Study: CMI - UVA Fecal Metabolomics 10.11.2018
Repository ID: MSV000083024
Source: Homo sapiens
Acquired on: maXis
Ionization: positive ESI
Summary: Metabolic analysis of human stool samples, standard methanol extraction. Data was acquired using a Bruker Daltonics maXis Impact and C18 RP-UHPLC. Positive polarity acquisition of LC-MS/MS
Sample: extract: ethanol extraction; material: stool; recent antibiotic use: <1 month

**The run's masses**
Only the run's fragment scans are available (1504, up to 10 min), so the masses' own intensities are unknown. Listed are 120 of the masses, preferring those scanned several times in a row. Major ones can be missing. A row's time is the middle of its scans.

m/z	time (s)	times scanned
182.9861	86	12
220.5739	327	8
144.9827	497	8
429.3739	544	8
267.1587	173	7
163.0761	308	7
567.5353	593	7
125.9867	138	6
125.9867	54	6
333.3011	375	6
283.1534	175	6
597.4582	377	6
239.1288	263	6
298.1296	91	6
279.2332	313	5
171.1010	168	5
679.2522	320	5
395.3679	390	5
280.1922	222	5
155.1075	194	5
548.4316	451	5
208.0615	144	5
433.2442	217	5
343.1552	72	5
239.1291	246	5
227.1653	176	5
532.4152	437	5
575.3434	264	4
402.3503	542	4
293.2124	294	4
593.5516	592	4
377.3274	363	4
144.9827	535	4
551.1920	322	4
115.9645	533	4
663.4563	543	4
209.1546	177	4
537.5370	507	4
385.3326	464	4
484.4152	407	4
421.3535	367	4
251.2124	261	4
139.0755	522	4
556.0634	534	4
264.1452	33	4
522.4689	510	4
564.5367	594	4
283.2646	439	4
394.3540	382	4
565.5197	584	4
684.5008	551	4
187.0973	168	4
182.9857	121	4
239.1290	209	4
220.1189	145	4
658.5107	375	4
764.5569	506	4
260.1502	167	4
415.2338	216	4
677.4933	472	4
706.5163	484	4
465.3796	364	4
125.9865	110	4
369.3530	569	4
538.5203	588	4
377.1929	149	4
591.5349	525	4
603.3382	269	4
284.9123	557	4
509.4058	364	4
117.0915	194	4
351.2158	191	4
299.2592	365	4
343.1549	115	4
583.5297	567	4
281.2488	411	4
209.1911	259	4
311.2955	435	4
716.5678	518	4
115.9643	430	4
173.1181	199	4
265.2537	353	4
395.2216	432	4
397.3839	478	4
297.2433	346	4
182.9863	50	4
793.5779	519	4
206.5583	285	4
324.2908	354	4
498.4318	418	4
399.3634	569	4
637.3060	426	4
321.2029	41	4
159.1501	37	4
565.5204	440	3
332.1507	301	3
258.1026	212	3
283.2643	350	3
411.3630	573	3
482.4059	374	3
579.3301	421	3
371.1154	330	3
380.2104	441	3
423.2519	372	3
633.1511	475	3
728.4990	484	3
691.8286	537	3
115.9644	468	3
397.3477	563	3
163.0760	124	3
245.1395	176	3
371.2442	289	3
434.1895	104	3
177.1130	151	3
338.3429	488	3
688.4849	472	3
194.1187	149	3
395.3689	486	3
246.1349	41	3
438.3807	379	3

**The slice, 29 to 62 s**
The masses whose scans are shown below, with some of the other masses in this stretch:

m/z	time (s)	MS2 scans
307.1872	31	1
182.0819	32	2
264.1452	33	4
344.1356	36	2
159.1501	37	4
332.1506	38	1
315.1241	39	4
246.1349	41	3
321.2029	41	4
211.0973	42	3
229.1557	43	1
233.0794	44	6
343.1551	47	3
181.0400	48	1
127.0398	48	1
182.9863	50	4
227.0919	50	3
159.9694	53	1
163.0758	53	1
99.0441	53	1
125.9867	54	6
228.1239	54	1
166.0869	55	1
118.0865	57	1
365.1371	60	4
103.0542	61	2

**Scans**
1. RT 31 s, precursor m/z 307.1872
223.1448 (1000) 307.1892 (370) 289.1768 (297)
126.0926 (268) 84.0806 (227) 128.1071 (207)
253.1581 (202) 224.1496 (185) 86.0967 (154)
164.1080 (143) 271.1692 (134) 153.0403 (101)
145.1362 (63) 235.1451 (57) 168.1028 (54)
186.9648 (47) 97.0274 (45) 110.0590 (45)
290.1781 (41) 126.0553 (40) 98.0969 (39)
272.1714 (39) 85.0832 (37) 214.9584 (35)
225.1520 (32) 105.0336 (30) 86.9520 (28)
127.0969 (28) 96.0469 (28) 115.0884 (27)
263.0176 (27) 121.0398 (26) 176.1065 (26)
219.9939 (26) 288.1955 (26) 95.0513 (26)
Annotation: Ion C13H27N2O6+, likely [M+H]+ of C13H26N2O6; structure open. Confidence 0.96.
Peak assignments: 84.0806 = C5H10N+; 86.0967 = C5H12N+; 126.0553 = C6H8NO2+; 126.0926 = C7H12NO+; 128.1071 = C7H14NO+; 153.0403 = C4H9O6+; 164.1080 = C10H14NO+; 168.1028 = C9H14NO2+; 223.1448 = C12H19N2O2+; 235.1451 = C13H19N2O2+; 289.1768 = C13H25N2O5+ loss of H2O; 307.1892 = C13H27N2O6+ precursor
Candidates for C13H26N2O6 [M+H]+, with the chance of each: CC(=O)NCCCCCNCC(=O)C(O)C(O)C(O)CO (in silico): 0.18; CC(=O)NCCCCCNCC1(O)OC(CO)C(O)C1O (in silico): 0.03; not listed: 0.79

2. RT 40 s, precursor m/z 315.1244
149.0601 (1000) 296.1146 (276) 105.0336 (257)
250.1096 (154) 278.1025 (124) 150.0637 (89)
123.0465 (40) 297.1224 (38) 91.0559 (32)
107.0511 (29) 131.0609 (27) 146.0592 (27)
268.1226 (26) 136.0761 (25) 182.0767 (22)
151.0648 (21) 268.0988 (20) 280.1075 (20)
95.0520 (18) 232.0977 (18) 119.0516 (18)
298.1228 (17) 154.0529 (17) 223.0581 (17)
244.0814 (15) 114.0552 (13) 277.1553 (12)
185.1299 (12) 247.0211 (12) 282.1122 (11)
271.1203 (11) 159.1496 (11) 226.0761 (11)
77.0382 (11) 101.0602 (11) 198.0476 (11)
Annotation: Tentatively Diethylene glycol dibenzoate, O=C(OCCOCCOC(=O)c1ccccc1)c1ccccc1 (C18H18O5, [M+H]+). Confidence 0.59.
Peak assignments: 105.0336 = C7H5O+; 149.0601 = C9H9O2+
Candidates for C18H18O5 [M+H]+, with the chance of each: Diethylene glycol dibenzoate, O=C(OCCOCCOC(=O)c1ccccc1)c1ccccc1: 0.59; 2,2'-[Oxybis(2,1-ethanediyloxy)]dibenzaldehyde, O=Cc1ccccc1OCCOCCOc1ccccc1C=O: 0.07; not listed: 0.34

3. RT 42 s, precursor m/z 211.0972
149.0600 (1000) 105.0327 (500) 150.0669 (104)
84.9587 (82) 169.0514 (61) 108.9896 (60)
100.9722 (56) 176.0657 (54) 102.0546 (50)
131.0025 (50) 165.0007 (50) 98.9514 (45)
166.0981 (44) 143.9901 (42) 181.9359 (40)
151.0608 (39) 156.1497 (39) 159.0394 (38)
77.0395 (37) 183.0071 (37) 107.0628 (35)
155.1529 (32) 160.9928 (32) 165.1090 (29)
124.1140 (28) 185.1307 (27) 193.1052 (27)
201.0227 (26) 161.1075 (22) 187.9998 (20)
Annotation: Likely 2-(2-Hydroxyethoxy)ethyl benzoate, O=C(OCCOCCO)c1ccccc1 (C11H14O4, [M+H]+). This scan alone may not settle the call. Confidence 0.77.
Peak assignments: 105.0327 = C7H5O+ benzoyl; 149.0600 = C9H9O2+ (*CCOC(=O)c1ccccc1); 150.0669 = C9H10O2+•
Candidates for C11H14O4 [M+H]+, with the chance of each: 2-(2-Hydroxyethoxy)ethyl benzoate, O=C(OCCOCCO)c1ccccc1: 0.77; not listed: 0.23

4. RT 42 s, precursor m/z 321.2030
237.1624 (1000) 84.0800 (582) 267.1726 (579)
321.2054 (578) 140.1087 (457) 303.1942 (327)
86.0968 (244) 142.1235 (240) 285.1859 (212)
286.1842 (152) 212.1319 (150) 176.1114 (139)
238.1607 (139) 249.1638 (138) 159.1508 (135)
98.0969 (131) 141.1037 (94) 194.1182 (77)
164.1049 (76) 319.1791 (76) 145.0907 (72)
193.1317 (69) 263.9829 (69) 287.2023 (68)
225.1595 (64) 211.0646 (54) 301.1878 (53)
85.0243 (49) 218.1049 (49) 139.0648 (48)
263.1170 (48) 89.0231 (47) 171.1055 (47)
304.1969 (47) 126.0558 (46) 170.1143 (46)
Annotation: Precursor loses C6H10O5 to 159.1508. Small ions: 142.1235 C8H16NO+, 141.1037 C7H13N2O+, 98.0969 C6H12N+, 86.0968 C5H12N+, 84.0800 C5H10N+. Possible markers: 86.0968 (leucine or isoleucine immonium), 84.0800 (lysine or pipecolate immonium). Formula: undetermined. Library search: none.

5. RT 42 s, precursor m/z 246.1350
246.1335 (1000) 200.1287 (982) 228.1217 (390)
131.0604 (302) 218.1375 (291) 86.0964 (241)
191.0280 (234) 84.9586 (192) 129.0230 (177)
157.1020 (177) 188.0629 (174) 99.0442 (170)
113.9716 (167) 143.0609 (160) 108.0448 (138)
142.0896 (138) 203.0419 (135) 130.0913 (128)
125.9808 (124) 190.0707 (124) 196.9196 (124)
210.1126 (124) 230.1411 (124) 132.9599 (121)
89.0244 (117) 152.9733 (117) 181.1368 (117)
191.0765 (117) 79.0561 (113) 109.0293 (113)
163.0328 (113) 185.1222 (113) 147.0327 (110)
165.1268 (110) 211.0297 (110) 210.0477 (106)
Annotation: Composition C11H20NO5+; not identified further.

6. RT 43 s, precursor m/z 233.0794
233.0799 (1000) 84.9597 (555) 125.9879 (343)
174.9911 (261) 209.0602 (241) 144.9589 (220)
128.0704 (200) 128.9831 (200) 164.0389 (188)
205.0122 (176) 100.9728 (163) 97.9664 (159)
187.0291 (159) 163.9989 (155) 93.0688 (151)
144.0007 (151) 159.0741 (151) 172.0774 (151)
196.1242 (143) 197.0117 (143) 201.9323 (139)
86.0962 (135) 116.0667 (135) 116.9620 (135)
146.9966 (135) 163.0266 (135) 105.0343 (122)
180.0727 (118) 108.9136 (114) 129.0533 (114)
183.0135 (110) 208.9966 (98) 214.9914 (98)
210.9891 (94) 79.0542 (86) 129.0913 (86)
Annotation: Small ions: 86.0962 C5H12N+, 79.0542 C6H7+. Possible markers: 86.0962 (leucine or isoleucine immonium). Formula: undetermined. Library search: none.

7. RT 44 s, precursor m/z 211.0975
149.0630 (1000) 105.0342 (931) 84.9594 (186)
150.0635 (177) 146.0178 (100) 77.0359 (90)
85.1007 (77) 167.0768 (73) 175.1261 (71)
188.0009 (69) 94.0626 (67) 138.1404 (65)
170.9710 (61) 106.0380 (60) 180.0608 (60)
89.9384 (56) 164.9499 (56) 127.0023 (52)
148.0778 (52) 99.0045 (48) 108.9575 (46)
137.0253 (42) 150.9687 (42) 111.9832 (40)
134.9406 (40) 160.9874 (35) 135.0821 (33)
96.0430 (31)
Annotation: Composition C11H15O4+; not identified further. This scan alone may not settle the call. Much of the strong signal is not assigned to this ion.

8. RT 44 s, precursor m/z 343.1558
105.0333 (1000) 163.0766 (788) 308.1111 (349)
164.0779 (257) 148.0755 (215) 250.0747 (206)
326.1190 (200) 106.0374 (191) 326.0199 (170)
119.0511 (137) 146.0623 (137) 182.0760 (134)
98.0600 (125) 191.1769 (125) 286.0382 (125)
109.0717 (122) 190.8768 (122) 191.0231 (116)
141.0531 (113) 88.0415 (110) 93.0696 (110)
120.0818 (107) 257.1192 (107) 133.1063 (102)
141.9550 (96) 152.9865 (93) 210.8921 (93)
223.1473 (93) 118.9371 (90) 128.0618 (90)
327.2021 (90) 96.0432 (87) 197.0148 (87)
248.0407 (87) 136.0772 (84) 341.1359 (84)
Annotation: Small ions: 120.0818 C8H10N+, 93.0696 C7H9+. Formula: undetermined. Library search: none.

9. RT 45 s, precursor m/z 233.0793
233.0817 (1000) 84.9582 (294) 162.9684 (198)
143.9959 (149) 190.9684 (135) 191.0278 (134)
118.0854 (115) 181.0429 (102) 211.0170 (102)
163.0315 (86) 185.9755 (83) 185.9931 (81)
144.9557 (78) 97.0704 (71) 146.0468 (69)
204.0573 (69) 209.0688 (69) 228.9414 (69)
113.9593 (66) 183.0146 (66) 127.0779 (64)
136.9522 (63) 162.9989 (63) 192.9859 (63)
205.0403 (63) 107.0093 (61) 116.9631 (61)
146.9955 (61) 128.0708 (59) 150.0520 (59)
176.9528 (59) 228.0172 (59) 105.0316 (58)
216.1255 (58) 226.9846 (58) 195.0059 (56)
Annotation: Small ions: 118.0854 C5H12NO2+. Formula: undetermined. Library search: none.

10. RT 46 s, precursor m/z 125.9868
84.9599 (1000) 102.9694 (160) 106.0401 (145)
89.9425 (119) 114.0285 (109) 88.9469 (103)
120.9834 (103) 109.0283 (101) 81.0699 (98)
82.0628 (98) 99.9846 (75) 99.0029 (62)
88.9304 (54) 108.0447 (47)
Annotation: Reads as calcium adduct ion (CaC3H4NO2+). This scan alone may not settle the call. Confidence 0.87.

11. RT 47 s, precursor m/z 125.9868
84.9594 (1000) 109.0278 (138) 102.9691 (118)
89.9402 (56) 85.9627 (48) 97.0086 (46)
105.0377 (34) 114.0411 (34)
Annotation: Reads as inorganic or metal-containing ion. Confidence 0.80.

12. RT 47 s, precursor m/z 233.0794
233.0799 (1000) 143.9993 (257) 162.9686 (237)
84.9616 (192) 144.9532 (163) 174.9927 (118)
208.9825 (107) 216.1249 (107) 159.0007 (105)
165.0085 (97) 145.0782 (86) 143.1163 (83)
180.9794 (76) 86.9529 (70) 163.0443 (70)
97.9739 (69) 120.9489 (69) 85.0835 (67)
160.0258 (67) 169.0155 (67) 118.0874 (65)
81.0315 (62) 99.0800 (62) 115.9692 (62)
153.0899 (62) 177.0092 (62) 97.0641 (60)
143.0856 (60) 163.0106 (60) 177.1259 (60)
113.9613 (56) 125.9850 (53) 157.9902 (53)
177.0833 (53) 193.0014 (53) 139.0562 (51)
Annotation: Composition C11H14NaO4+; not identified further. Another ion of the same compound would help confirm this. Much of the strong signal is not assigned to this ion.

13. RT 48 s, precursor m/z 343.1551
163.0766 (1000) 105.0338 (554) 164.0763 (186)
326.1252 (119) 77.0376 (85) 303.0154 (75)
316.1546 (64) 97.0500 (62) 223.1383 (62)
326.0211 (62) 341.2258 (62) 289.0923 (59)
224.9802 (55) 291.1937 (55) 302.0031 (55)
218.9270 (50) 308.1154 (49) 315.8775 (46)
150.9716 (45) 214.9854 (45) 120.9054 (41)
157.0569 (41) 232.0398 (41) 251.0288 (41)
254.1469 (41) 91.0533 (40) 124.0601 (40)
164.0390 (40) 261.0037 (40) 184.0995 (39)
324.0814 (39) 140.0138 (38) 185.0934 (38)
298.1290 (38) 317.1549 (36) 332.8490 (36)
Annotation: [M+H]+ of C20H22O5; probably Di(propylene glycol) dibenzoate, CC(COCC(C)OC(=O)c1ccccc1)OC(=O)c1ccccc1 or a near isomer. Confidence 0.75. Likely class: Benzene and substituted derivatives.
Peak assignments: 77.0376 = C6H5+; 91.0533 = C7H7+; 105.0338 = C7H5O+; 163.0766 = C10H11O2+
Candidates for C20H22O5 [M+H]+, with the chance of each: Di(propylene glycol) dibenzoate, CC(COCC(C)OC(=O)c1ccccc1)OC(=O)c1ccccc1: 0.43; 2-(2-benzoyloxypropoxy)propyl benzoate, CC(COC(=O)c1ccccc1)OCC(C)OC(=O)c1ccccc1: 0.09; 3-(3-benzoyloxypropoxy)propyl benzoate, O=C(OCCCOCCCOC(=O)c1ccccc1)c1ccccc1: 0.08; not listed: 0.40

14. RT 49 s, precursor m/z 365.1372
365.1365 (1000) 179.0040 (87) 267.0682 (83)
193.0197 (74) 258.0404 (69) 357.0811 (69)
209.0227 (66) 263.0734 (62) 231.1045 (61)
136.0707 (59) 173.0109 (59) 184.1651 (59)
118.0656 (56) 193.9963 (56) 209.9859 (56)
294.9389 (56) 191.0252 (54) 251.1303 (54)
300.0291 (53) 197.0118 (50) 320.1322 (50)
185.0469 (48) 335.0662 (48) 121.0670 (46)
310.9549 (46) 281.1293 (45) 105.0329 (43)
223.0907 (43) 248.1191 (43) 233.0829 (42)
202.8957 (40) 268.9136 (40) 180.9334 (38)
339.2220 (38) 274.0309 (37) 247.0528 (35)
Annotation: Tentative composition C20H22NaO5+. This scan alone may not settle the call.

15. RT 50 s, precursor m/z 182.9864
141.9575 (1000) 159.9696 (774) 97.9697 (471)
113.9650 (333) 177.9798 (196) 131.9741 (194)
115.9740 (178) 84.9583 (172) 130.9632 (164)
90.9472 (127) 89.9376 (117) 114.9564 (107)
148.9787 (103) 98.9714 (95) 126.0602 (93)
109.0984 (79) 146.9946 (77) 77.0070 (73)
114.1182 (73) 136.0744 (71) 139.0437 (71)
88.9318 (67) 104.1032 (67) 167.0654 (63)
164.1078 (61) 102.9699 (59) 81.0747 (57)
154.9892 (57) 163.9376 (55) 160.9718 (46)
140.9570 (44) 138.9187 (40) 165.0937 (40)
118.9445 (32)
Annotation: Reads as inorganic or metal-containing ion. Confidence 0.80.

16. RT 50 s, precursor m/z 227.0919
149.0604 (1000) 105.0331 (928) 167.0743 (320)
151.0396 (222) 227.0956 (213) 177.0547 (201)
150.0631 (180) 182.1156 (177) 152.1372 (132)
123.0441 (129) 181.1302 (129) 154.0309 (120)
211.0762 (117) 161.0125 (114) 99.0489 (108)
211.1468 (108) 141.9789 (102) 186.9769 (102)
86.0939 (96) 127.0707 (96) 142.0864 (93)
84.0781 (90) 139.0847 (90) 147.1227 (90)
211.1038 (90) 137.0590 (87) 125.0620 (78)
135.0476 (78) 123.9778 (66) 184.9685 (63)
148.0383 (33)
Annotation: Ion C11H15O5+, likely [M+H]+ of C11H14O5; structure open. Confidence 0.88.
Peak assignments: 105.0331 = C7H5O+; 123.0441 = C7H7O2+; 137.0590 = C8H9O2+ loss of C3H6O3; 149.0604 = C9H9O2+ loss of C2H6O3; 151.0396 = C8H7O3+ loss of C3H8O2; 177.0547 = C10H9O3+
Candidates for C11H14O5 [M+H]+, with the chance of each: Genipin, COC(=O)C1=COC(O)C2C(CO)=CCC12: 0.10; COC(=O)C1CC2(CCC1=C=O)OCCO2: 0.08; epoxyserinone B, COC1=CC(=O)C2(C)OC23CC(C)OC13O: 0.04; [(2S,3R)-2,3,4-trihydroxybutyl] benzoate, O=C(OCC(O)C(O)CO)c1ccccc1: 0.03; not listed: 0.75

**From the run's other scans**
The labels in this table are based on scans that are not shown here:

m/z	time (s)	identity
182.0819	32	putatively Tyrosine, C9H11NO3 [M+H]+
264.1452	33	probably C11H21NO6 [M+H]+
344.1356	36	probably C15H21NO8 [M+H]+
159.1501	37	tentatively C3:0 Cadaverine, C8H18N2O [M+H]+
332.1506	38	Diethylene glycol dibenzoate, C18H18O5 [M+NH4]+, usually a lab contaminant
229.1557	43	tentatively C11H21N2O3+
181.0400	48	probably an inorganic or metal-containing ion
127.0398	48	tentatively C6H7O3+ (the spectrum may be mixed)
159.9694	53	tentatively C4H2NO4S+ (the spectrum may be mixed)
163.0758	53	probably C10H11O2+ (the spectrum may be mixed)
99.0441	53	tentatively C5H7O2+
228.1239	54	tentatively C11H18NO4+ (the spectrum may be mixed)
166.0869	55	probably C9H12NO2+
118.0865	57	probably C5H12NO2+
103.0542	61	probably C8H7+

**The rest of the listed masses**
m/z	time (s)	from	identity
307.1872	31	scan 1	probably C13H26N2O6 [M+H]+
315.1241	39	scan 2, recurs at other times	tentatively Diethylene glycol dibenzoate, C18H18O5 [M+H]+, usually a lab contaminant (perhaps background, or a peak's tail)
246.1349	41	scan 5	probably C11H20NO5+
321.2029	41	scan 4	unknown
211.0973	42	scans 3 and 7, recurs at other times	likely 2-(2-Hydroxyethoxy)ethyl benzoate, C11H14O4 [M+H]+, usually a lab contaminant (perhaps background, or a peak's tail)
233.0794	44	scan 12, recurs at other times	probably C11H14NaO4+ (the spectrum may be mixed) (perhaps background, or a peak's tail)
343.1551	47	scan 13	likely Di(propylene glycol) dibenzoate or an isomer, C20H22O5 [M+H]+, usually a lab contaminant
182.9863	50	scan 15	probably an inorganic or metal-containing ion
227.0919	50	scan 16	probably C11H14O5 [M+H]+
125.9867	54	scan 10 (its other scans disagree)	probably a calcium adduct ion
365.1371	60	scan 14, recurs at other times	tentatively C20H22NaO5+ (perhaps background, or a peak's tail)